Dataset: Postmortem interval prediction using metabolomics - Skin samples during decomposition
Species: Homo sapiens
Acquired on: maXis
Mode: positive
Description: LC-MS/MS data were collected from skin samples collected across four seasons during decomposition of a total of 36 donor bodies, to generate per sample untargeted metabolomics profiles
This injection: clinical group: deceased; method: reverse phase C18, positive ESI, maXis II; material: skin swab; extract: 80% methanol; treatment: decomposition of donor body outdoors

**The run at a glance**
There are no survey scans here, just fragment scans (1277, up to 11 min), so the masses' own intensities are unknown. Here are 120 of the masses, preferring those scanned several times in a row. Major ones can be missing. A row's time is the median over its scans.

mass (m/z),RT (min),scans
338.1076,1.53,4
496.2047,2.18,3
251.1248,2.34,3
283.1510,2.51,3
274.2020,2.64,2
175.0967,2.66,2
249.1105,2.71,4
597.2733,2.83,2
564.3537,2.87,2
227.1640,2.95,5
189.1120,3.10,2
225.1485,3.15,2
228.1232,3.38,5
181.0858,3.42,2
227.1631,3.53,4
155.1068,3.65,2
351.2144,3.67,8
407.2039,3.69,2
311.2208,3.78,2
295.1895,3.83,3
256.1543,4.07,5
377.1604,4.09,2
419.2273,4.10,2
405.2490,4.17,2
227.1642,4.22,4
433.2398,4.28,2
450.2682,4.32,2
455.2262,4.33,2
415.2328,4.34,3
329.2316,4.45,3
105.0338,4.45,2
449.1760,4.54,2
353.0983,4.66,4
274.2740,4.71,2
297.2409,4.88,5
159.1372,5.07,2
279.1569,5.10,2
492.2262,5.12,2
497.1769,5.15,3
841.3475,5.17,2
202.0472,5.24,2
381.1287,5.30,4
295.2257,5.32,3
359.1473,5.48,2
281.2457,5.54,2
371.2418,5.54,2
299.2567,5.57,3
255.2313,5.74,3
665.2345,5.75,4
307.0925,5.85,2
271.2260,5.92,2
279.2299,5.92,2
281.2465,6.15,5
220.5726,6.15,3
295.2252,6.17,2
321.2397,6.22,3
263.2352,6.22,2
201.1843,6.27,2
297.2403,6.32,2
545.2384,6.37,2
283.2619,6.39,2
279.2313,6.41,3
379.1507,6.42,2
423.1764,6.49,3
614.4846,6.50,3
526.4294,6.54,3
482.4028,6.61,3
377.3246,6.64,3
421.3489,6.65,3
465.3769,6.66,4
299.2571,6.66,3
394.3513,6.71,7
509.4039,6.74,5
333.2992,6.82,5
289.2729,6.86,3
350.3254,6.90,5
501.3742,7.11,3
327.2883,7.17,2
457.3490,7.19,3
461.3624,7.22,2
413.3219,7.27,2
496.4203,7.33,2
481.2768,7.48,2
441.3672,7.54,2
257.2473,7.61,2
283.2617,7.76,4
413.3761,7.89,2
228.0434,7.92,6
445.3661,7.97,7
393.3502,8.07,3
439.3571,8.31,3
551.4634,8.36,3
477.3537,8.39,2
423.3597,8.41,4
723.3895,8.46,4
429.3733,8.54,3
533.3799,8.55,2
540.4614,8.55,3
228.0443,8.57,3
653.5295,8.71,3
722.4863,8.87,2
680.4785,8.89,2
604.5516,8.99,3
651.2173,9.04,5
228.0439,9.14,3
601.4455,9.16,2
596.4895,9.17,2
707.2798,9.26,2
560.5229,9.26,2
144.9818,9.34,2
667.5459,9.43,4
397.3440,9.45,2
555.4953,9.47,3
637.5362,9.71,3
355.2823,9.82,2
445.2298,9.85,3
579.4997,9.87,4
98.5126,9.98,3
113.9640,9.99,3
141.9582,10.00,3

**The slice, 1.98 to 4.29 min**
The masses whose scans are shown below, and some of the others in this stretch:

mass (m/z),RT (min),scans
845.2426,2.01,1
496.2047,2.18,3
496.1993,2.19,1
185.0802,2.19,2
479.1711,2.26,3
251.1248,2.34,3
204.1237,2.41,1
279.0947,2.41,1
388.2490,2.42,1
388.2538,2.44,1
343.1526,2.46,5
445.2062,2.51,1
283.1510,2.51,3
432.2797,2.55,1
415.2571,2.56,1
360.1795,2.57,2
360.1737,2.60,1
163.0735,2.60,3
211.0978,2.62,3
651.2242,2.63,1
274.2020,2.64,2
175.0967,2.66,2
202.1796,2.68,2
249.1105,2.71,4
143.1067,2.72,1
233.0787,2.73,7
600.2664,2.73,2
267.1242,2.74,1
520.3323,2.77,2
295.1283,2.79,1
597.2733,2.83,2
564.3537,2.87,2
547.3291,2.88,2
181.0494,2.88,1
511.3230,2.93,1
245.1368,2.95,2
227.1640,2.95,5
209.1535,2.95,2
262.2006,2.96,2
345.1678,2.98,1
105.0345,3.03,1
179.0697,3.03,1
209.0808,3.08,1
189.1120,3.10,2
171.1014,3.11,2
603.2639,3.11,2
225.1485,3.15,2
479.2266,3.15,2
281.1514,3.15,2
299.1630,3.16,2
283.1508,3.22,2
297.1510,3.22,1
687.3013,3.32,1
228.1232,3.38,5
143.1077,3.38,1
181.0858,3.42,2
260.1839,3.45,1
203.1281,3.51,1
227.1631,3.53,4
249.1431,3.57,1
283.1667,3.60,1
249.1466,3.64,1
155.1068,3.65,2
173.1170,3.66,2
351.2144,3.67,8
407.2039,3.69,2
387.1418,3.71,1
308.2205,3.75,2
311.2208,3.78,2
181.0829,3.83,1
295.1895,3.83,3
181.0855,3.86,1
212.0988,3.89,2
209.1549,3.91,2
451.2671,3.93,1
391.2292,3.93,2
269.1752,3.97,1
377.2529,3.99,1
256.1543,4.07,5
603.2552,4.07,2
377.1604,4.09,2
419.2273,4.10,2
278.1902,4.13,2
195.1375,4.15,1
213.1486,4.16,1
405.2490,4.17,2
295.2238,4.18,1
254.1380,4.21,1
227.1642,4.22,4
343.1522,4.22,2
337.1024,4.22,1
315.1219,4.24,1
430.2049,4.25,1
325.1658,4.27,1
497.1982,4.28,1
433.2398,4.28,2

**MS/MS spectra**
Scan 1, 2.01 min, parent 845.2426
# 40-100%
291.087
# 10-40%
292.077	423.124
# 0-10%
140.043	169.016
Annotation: Composition C40H45O20+; not identified further. Estimated probability 0.94. Class: Flavonoids.
Fragment ions: 423.124 C27H19O5+ | 291.087 C15H15O6+

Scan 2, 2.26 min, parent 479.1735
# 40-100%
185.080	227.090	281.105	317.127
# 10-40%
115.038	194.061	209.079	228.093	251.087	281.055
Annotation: Likely Kelampayoside A, COc1cc(OC2OC(COC3OCC(O)(CO)C3O)C(O)C(O)C2O)cc(OC)c1OC or a close isomer (C20H30O13, [M+H]+). Estimated probability 0.82. Class: Organooxygen compounds.
Candidates for C20H30O13 [M+H]+, with the chance of each: 0.22 Kelampayoside A, COc1cc(OC2OC(COC3OCC(O)(CO)C3O)C(O)C(O)C2O)cc(OC)c1OC | 0.03 COc1cc(OC2OC(COC3OCC(O)C(O)C3O)C(O)C(O)C2O)cc(OC)c1OC | 0.75 none of these
Fragment ions: 281.105 C14H17O6+ | 227.090 C11H15O5+ | 209.079 C11H13O4+ | 185.080 C9H13O4+ | 115.038 C5H7O3+

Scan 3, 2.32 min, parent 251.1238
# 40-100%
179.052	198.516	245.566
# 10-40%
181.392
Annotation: Best ion formula, uncertain: C12H20NaO4+. Another ion of the same compound would help confirm this.

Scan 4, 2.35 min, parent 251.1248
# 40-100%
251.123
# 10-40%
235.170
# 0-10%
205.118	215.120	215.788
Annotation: Best ion formula, uncertain: C12H20NaO4+.

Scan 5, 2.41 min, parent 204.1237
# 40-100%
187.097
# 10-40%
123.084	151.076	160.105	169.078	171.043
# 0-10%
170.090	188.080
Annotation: Ion C9H18NO4+, likely [M+NH4]+ of C9H14O4; structure open. A better scan would help confirm this. Estimated probability 0.89.
Candidates for C9H14O4 [M+NH4]+, with the chance of each: 0.11 5-(2-Methylpropyl)tetrahydro-2-oxo-3-furancarboxylic acid, CC(C)CC1CC(C(=O)O)C(=O)O1 | 0.04 5-Butyltetrahydro-2-oxo-3-furancarboxylic acid, CCCCC1CC(C(=O)O)C(=O)O1 | 0.03 3-(Carboxymethyl)-2,2-dimethylcyclobutanecarboxylic acid, CC1(C)C(CC(=O)O)CC1C(=O)O | 0.03 4-butyl-5-oxooxolane-2-carboxylic acid, CCCCC1CC(C(=O)O)OC1=O | 0.79 none of these
Fragment ions: 187.097 C9H15O4+ | 151.076 C9H11O2+

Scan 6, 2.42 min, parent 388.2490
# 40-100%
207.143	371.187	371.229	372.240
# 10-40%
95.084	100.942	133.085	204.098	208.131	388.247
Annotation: Best ion formula, uncertain: C16H38NO9+. A better scan would help confirm this. Much of the strong signal is not assigned to this ion.

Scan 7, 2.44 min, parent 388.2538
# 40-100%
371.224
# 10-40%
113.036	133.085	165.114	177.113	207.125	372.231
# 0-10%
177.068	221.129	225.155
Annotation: Best ion formula, uncertain: C16H38NO9+. Another ion of the same compound would help confirm this. Estimated probability 0.84.
Fragment ions: 371.224 C16H35O9+ | 207.125 C9H19O5+ | 177.113 C8H17O4+ | 165.114 C7H17O4+ | 133.085 C6H13O3+

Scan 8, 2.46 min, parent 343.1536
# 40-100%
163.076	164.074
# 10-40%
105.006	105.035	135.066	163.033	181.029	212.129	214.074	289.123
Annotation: Likely Di(propylene glycol) dibenzoate, CC(COCC(C)OC(=O)c1ccccc1)OC(=O)c1ccccc1 (C20H22O5, [M+H]+). Estimated probability 0.72.
Candidates for C20H22O5 [M+H]+, with the chance of each: 0.72 Di(propylene glycol) dibenzoate, CC(COCC(C)OC(=O)c1ccccc1)OC(=O)c1ccccc1 | 0.04 2-(2-benzoyloxypropoxy)propyl benzoate, CC(COC(=O)c1ccccc1)OCC(C)OC(=O)c1ccccc1 | 0.24 none of these
Fragment ions: 289.123 C20H17O2+ | 163.076 C10H11O2+ from *CC(C)OC(=O)c1ccccc1 | 135.066 C5H11O4+ | 105.035 C7H5O+ benzoyl

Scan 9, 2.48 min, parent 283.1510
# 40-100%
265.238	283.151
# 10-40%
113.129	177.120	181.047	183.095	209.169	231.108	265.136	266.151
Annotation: Best ion formula, uncertain: C15H23O5+. A better scan would help confirm this. Much of the strong signal is not assigned to this ion.

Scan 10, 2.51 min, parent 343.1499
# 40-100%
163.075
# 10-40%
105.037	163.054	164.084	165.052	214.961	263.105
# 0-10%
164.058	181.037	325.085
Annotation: Likely Di(propylene glycol) dibenzoate, CC(COCC(C)OC(=O)c1ccccc1)OC(=O)c1ccccc1 (C20H22O5, [M+H]+). Estimated probability 0.72.
Candidates for C20H22O5 [M+H]+, with the chance of each: 0.72 Di(propylene glycol) dibenzoate, CC(COCC(C)OC(=O)c1ccccc1)OC(=O)c1ccccc1 | 0.28 none of these
Fragment ions: 263.105 C18H15O2+ | 163.075 C10H11O2+ from *CC(C)OC(=O)c1ccccc1 | 163.054 C13H7+

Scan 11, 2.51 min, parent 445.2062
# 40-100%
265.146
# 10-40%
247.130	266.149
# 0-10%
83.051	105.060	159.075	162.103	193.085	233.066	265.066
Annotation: [M+H]+ of C21H32O10; a weak lead is dihydrophaseic acid 4-O-glucoside, CC(C=CC1(O)C2(C)COC1(C)CC(OC1OC(CO)C(O)C(O)C1O)C2)=CC(=O)O or something close to it. Estimated probability 0.56.
Fragment ions: 265.146 C15H21O4+ | 233.066 C9H13O7+ | 193.085 C11H13O3+ | 83.051 C5H7O+

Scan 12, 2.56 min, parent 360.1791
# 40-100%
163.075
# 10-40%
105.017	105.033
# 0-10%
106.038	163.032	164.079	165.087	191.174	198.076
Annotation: [M+NH4]+ of C20H22O5; best candidate, uncertain: Di(propylene glycol) dibenzoate, CC(COCC(C)OC(=O)c1ccccc1)OC(=O)c1ccccc1. Estimated probability 0.61. Class: Benzene and substituted derivatives.
Candidates for C20H22O5 [M+NH4]+, with the chance of each: 0.61 Di(propylene glycol) dibenzoate, CC(COCC(C)OC(=O)c1ccccc1)OC(=O)c1ccccc1 | 0.14 2-(2-benzoyloxypropoxy)propyl benzoate, CC(COC(=O)c1ccccc1)OCC(C)OC(=O)c1ccccc1 | 0.06 2-(1-benzoyloxypropan-2-yloxy)propyl benzoate, CC(COC(=O)c1ccccc1)OC(C)COC(=O)c1ccccc1 | 0.04 3-(3-benzoyloxypropoxy)propyl benzoate, O=C(OCCCOCCCOC(=O)c1ccccc1)c1ccccc1 | 0.15 none of these
Fragment ions: 198.076 C9H12NO4+ | 163.075 C10H11O2+ | 105.033 C7H5O+ | 105.017 C3H5O4+

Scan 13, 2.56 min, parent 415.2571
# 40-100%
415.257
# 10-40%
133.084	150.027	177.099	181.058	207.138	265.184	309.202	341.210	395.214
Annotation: Best ion formula, uncertain: C18H39O10+. A better scan would help confirm this. Much of the strong signal is not assigned to this ion.

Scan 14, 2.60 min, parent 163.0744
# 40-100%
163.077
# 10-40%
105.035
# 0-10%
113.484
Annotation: Composition C10H11O2+; not identified further. A better scan would help confirm this. Estimated probability 0.98.
Candidates, with the chance of each: 0.34 Allyl benzoate, C=CCOC(=O)c1ccccc1 as [M+H]+ | 0.10 Benzoylacetone, CC(=O)CC(=O)c1ccccc1 as [M+H]+ | 0.05 3-hydroxypropyl benzoate, O=C(OCCCO)c1ccccc1 as [M+H-H2O]+ | 0.51 none of these
Fragment ions: 163.077 C10H11O2+ precursor | 105.035 C7H5O+

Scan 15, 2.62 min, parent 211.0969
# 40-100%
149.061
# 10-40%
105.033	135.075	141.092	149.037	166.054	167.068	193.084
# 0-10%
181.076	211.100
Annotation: Ion C11H15O4+, likely [M+H]+ of C11H14O4; structure open. A better scan would help confirm this. Estimated probability 0.74.
Fragment ions: 193.084 C11H13O3+ | 149.061 C9H9O2+ | 141.092 C8H13O2+ | 105.033 C7H5O+

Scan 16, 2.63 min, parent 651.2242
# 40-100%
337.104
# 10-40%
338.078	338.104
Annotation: Best ion formula, uncertain: C36H36NaO10+. A better scan would help confirm this. Estimated probability 0.77.

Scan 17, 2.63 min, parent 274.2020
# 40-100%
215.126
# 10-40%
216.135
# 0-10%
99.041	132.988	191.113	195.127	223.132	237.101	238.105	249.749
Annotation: Tentative formulas, best first: C14H28NO4+ 0.24.

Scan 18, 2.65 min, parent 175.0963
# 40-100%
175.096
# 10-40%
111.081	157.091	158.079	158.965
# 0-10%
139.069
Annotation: Ion C8H15O4+, likely [M+H]+ of C8H14O4; structure open.

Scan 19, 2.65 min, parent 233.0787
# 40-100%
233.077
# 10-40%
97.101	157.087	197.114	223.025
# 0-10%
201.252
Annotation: Best ion formula, uncertain: C11H14NaO4+. A better scan would help confirm this. Estimated probability 0.69.
Fragment ions: 233.077 C11H14NaO4+ precursor | 157.087 C8H13O3+ | 97.101 C7H13+

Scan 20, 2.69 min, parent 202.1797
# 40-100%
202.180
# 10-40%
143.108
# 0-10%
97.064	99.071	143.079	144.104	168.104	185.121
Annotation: Composition C11H24NO2+; not identified further. Estimated probability 0.99.
Candidates for C11H24NO2 [M]+, with the chance of each: 0.09 Hexanoylcholine, CCCCCC(=O)OCC[N+](C)(C)C | 0.04 2-(2,3-dimethylbutanoyloxy)ethyl-trimethylazanium, CC(C)C(C)C(=O)OCC[N+](C)(C)C | 0.87 none of these
Fragment ions: 202.180 C11H24NO2+ precursor | 143.108 C8H15O2+ | 97.064 C6H9O+

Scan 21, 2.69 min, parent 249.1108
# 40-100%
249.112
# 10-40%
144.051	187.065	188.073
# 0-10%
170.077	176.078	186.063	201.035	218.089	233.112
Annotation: Best ion formula, uncertain: C14H17O4+. A better scan would help confirm this.

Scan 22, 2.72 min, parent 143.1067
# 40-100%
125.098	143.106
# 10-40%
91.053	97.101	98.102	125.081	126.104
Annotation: Composition C8H15O2+; not identified further. A better scan would help confirm this.

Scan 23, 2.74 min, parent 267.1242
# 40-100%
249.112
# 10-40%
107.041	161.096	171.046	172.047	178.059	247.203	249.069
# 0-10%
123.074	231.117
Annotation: Best ion formula, uncertain: C14H19O5+. A better scan would help confirm this. Estimated probability 0.77.
Fragment ions: 249.112 C14H17O4+ | 171.046 C11H7O2+ | 161.096 C11H13O+

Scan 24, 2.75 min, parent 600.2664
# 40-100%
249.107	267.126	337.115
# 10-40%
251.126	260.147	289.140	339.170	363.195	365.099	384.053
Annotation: Best ion formula, uncertain: C28H42NO13+. Estimated probability 0.55.
Fragment ions: 384.053 C15H14NO11+ | 337.115 C13H21O10+ | 260.147 C12H22NO5+ | 251.126 C14H19O4+

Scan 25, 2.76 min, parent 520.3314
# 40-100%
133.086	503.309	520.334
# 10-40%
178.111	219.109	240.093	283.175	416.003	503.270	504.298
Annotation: Best ion formula, uncertain: C22H50NO12+. A better scan would help confirm this. Estimated probability 0.72.
Fragment ions: 520.334 C22H50NO12+ precursor | 504.298 C21H46NO12+ | 503.309 C22H47O12+ | 283.175 C12H27O7+ | 133.086 C6H13O3+

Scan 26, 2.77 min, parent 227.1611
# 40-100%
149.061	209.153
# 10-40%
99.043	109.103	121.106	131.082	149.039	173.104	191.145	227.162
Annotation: Composition C13H23O3+; not identified further. A better scan would help confirm this. Much of the strong signal is not assigned to this ion.

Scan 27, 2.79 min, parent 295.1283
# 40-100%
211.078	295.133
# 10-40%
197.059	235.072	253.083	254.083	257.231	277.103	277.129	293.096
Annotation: Precursor loses C3H6 to 253.083.

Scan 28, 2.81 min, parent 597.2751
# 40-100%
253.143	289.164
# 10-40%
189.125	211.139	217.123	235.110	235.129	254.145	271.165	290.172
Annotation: Ion C26H45O15+, likely [M+H]+ of C26H44O15; structure open. A better scan would help confirm this. Estimated probability 0.88.
Fragment ions: 289.164 C14H25O6+ | 253.143 C14H21O4+ | 235.110 C17H15O+ | 217.123 C14H17O2+

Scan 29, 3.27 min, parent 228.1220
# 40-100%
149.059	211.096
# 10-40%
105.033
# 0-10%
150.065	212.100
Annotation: Composition C11H18NO4+; not identified further. Estimated probability 1.00. Class: Benzene and substituted derivatives.
Fragment ions: 211.096 C11H15O4+ | 149.059 C9H9O2+ | 105.033 C7H5O+

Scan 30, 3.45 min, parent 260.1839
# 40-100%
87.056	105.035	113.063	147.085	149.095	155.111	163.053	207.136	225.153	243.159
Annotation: Precursor loses NH3 to 243.159.

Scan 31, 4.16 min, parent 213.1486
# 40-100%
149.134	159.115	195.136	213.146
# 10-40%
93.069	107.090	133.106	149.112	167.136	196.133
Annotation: Best ion formula, uncertain: C12H21O3+.

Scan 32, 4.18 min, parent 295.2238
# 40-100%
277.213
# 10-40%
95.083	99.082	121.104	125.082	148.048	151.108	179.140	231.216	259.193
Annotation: Composition C18H31O3+; not identified further. A better scan would help confirm this. Much of the strong signal is not assigned to this ion.

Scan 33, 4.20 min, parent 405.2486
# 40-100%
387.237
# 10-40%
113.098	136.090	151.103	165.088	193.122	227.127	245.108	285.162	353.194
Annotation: Composition C20H37O8+; not identified further. A better scan would help confirm this. Much of the strong signal is not assigned to this ion.

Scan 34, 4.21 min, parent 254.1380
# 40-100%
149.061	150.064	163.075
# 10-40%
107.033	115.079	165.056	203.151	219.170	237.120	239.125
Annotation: Best ion formula, uncertain: C13H20NO4+.

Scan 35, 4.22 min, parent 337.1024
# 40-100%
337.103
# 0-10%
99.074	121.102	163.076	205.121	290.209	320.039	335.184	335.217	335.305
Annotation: Best ion formula, uncertain: C18H18NaO5+. Another ion of the same compound would help confirm this.

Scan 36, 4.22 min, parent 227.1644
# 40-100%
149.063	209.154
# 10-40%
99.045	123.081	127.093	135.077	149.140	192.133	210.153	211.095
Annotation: Best ion formula, uncertain: C13H23O3+. Much of the strong signal is not assigned to this ion.

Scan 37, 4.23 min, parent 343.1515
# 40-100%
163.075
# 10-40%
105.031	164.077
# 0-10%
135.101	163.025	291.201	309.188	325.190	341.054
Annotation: [M+H]+ of C20H22O5; best candidate, uncertain: Di(propylene glycol) dibenzoate, CC(COCC(C)OC(=O)c1ccccc1)OC(=O)c1ccccc1. A better scan would help confirm this. Estimated probability 0.65.
Candidates for C20H22O5 [M+H]+, with the chance of each: 0.65 Di(propylene glycol) dibenzoate, CC(COCC(C)OC(=O)c1ccccc1)OC(=O)c1ccccc1 | 0.07 2-(2-benzoyloxypropoxy)propyl benzoate, CC(COC(=O)c1ccccc1)OCC(C)OC(=O)c1ccccc1 | 0.28 none of these
Fragment ions: 163.075 C10H11O2+ | 135.101 C6H15O3+

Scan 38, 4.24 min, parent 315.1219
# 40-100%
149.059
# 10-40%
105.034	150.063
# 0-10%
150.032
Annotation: [M+H]+ of C18H18O5; a weak lead is Diethylene glycol dibenzoate, O=C(OCCOCCOC(=O)c1ccccc1)c1ccccc1 or something close to it. A better scan would help confirm this. Estimated probability 0.52.
Candidates for C18H18O5 [M+H]+, with the chance of each: 0.44 Diethylene glycol dibenzoate, O=C(OCCOCCOC(=O)c1ccccc1)c1ccccc1 | 0.56 none of these
Fragment ions: 149.059 C9H9O2+ | 105.034 C7H5O+

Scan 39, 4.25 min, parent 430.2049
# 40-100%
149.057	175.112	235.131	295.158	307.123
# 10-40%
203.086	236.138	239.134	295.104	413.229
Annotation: Not annotated.

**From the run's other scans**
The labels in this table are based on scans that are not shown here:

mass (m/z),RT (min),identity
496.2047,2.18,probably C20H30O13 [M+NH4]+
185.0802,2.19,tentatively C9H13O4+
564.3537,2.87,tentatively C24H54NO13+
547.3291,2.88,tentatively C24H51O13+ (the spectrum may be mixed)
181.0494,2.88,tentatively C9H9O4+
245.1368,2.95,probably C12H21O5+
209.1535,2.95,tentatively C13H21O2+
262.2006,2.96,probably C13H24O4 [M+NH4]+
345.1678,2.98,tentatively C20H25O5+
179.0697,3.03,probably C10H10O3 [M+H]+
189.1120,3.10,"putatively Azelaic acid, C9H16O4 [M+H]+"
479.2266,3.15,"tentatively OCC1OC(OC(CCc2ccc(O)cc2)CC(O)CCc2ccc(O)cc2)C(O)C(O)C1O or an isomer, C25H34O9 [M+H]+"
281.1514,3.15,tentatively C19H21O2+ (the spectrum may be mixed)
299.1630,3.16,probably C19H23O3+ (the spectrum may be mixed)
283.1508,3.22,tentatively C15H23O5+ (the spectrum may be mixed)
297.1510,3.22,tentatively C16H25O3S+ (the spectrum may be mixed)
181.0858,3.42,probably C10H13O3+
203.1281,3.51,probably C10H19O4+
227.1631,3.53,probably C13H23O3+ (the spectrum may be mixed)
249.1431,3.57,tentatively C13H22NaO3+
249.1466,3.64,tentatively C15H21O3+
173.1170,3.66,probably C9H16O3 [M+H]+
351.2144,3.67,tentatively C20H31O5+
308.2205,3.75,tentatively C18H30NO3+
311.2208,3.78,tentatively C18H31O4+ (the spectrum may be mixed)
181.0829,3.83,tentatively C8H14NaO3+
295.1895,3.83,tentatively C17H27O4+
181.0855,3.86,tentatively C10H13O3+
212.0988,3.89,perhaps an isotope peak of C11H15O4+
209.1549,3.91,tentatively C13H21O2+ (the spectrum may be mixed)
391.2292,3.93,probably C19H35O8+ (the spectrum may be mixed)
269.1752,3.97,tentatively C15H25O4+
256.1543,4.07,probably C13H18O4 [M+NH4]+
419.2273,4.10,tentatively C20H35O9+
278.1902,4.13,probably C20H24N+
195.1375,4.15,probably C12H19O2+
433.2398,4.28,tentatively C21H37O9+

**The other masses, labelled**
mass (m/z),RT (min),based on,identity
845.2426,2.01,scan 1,C40H45O20+
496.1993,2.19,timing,probably [M+NH4]+ of the molecule that gives 479.1711 (likely Kelampayoside A or an isomer)
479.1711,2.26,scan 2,"likely Kelampayoside A or an isomer, C20H30O13 [M+H]+"
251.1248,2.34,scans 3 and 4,tentatively C12H20NaO4+
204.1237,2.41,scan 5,probably C9H14O4 [M+NH4]+
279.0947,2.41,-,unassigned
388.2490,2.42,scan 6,tentatively C16H38NO9+ (the spectrum may be mixed)
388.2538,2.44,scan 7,tentatively C16H38NO9+
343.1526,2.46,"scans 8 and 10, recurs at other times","likely Di(propylene glycol) dibenzoate, C20H22O5 [M+H]+, usually a lab contaminant (perhaps background, or a peak's tail)"
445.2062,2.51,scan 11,"tentatively dihydrophaseic acid 4-O-glucoside or an isomer, C21H32O10 [M+H]+"
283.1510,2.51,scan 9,tentatively C15H23O5+ (the spectrum may be mixed)
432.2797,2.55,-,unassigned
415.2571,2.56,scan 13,tentatively C18H39O10+ (the spectrum may be mixed)
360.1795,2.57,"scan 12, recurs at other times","tentatively Di(propylene glycol) dibenzoate, C20H22O5 [M+NH4]+, usually a lab contaminant (perhaps background, or a peak's tail)"
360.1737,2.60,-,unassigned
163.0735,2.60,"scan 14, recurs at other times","probably C10H11O2+ (perhaps background, or a peak's tail)"
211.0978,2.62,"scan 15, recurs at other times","probably C11H14O4 [M+H]+ (perhaps background, or a peak's tail)"
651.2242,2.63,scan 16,tentatively C36H36NaO10+
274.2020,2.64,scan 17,unassigned
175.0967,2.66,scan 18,probably C8H14O4 [M+H]+
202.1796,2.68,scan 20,C11H24NO2+
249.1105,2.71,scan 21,tentatively C14H17O4+
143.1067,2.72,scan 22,probably C8H15O2+
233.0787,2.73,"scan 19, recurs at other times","tentatively C11H14NaO4+ (perhaps background, or a peak's tail)"
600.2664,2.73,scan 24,tentatively C28H42NO13+
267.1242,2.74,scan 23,tentatively C14H19O5+
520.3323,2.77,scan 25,tentatively C22H50NO12+
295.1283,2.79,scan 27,unassigned
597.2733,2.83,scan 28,probably C26H44O15 [M+H]+
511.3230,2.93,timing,probably [2M+Na]+ of the molecule that gives 262.2006 (C13H24O4)
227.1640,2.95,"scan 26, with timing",probably [M+H-H2O]+ of the molecule that gives 262.2006 (C13H24O4)
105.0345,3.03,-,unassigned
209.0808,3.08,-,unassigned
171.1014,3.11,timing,probably [M+H-H2O]+ of the molecule that gives 189.1120 (putatively Azelaic acid)
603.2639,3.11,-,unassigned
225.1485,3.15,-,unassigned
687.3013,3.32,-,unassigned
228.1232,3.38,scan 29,C11H18NO4+
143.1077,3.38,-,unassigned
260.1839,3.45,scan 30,unassigned
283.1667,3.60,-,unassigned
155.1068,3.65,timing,probably [M+H-H2O]+ of the molecule that gives 173.1170 (C9H16O3)
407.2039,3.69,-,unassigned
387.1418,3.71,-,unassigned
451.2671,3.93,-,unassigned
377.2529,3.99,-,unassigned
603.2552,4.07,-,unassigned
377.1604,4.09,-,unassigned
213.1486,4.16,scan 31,tentatively C12H21O3+
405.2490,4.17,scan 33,probably C20H37O8+ (the spectrum may be mixed)
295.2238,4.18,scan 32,probably C18H31O3+ (the spectrum may be mixed)
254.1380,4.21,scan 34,tentatively C13H20NO4+
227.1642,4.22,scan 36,tentatively C13H23O3+ (the spectrum may be mixed)
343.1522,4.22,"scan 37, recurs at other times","tentatively Di(propylene glycol) dibenzoate, C20H22O5 [M+H]+, usually a lab contaminant (perhaps background, or a peak's tail)"
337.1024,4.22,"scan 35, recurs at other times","tentatively C18H18NaO5+ (perhaps background, or a peak's tail)"
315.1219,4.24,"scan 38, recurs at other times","tentatively Diethylene glycol dibenzoate or an isomer, C18H18O5 [M+H]+, usually a lab contaminant (perhaps background, or a peak's tail)"
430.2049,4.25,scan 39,unassigned
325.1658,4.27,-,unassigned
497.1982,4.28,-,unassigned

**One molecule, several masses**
- At 2.26 min, 2 masses probably come from one molecule, likely Kelampayoside A or an isomer (C20H30O13): 479.1711 [M+H]+ and 496.1993 [M+NH4]+.
- At 2.96 min, 3 masses probably come from one molecule, C13H24O4: 262.2006 [M+NH4]+, 227.1640 [M+H-H2O]+ and 511.3230 [2M+Na]+.
- At 3.10 min, 2 masses probably come from one molecule, putatively Azelaic acid (C9H16O4): 189.1120 [M+H]+ and 171.1014 [M+H-H2O]+.
- At 3.66 min, 2 masses probably come from one molecule, C9H16O3: 173.1170 [M+H]+ and 155.1068 [M+H-H2O]+.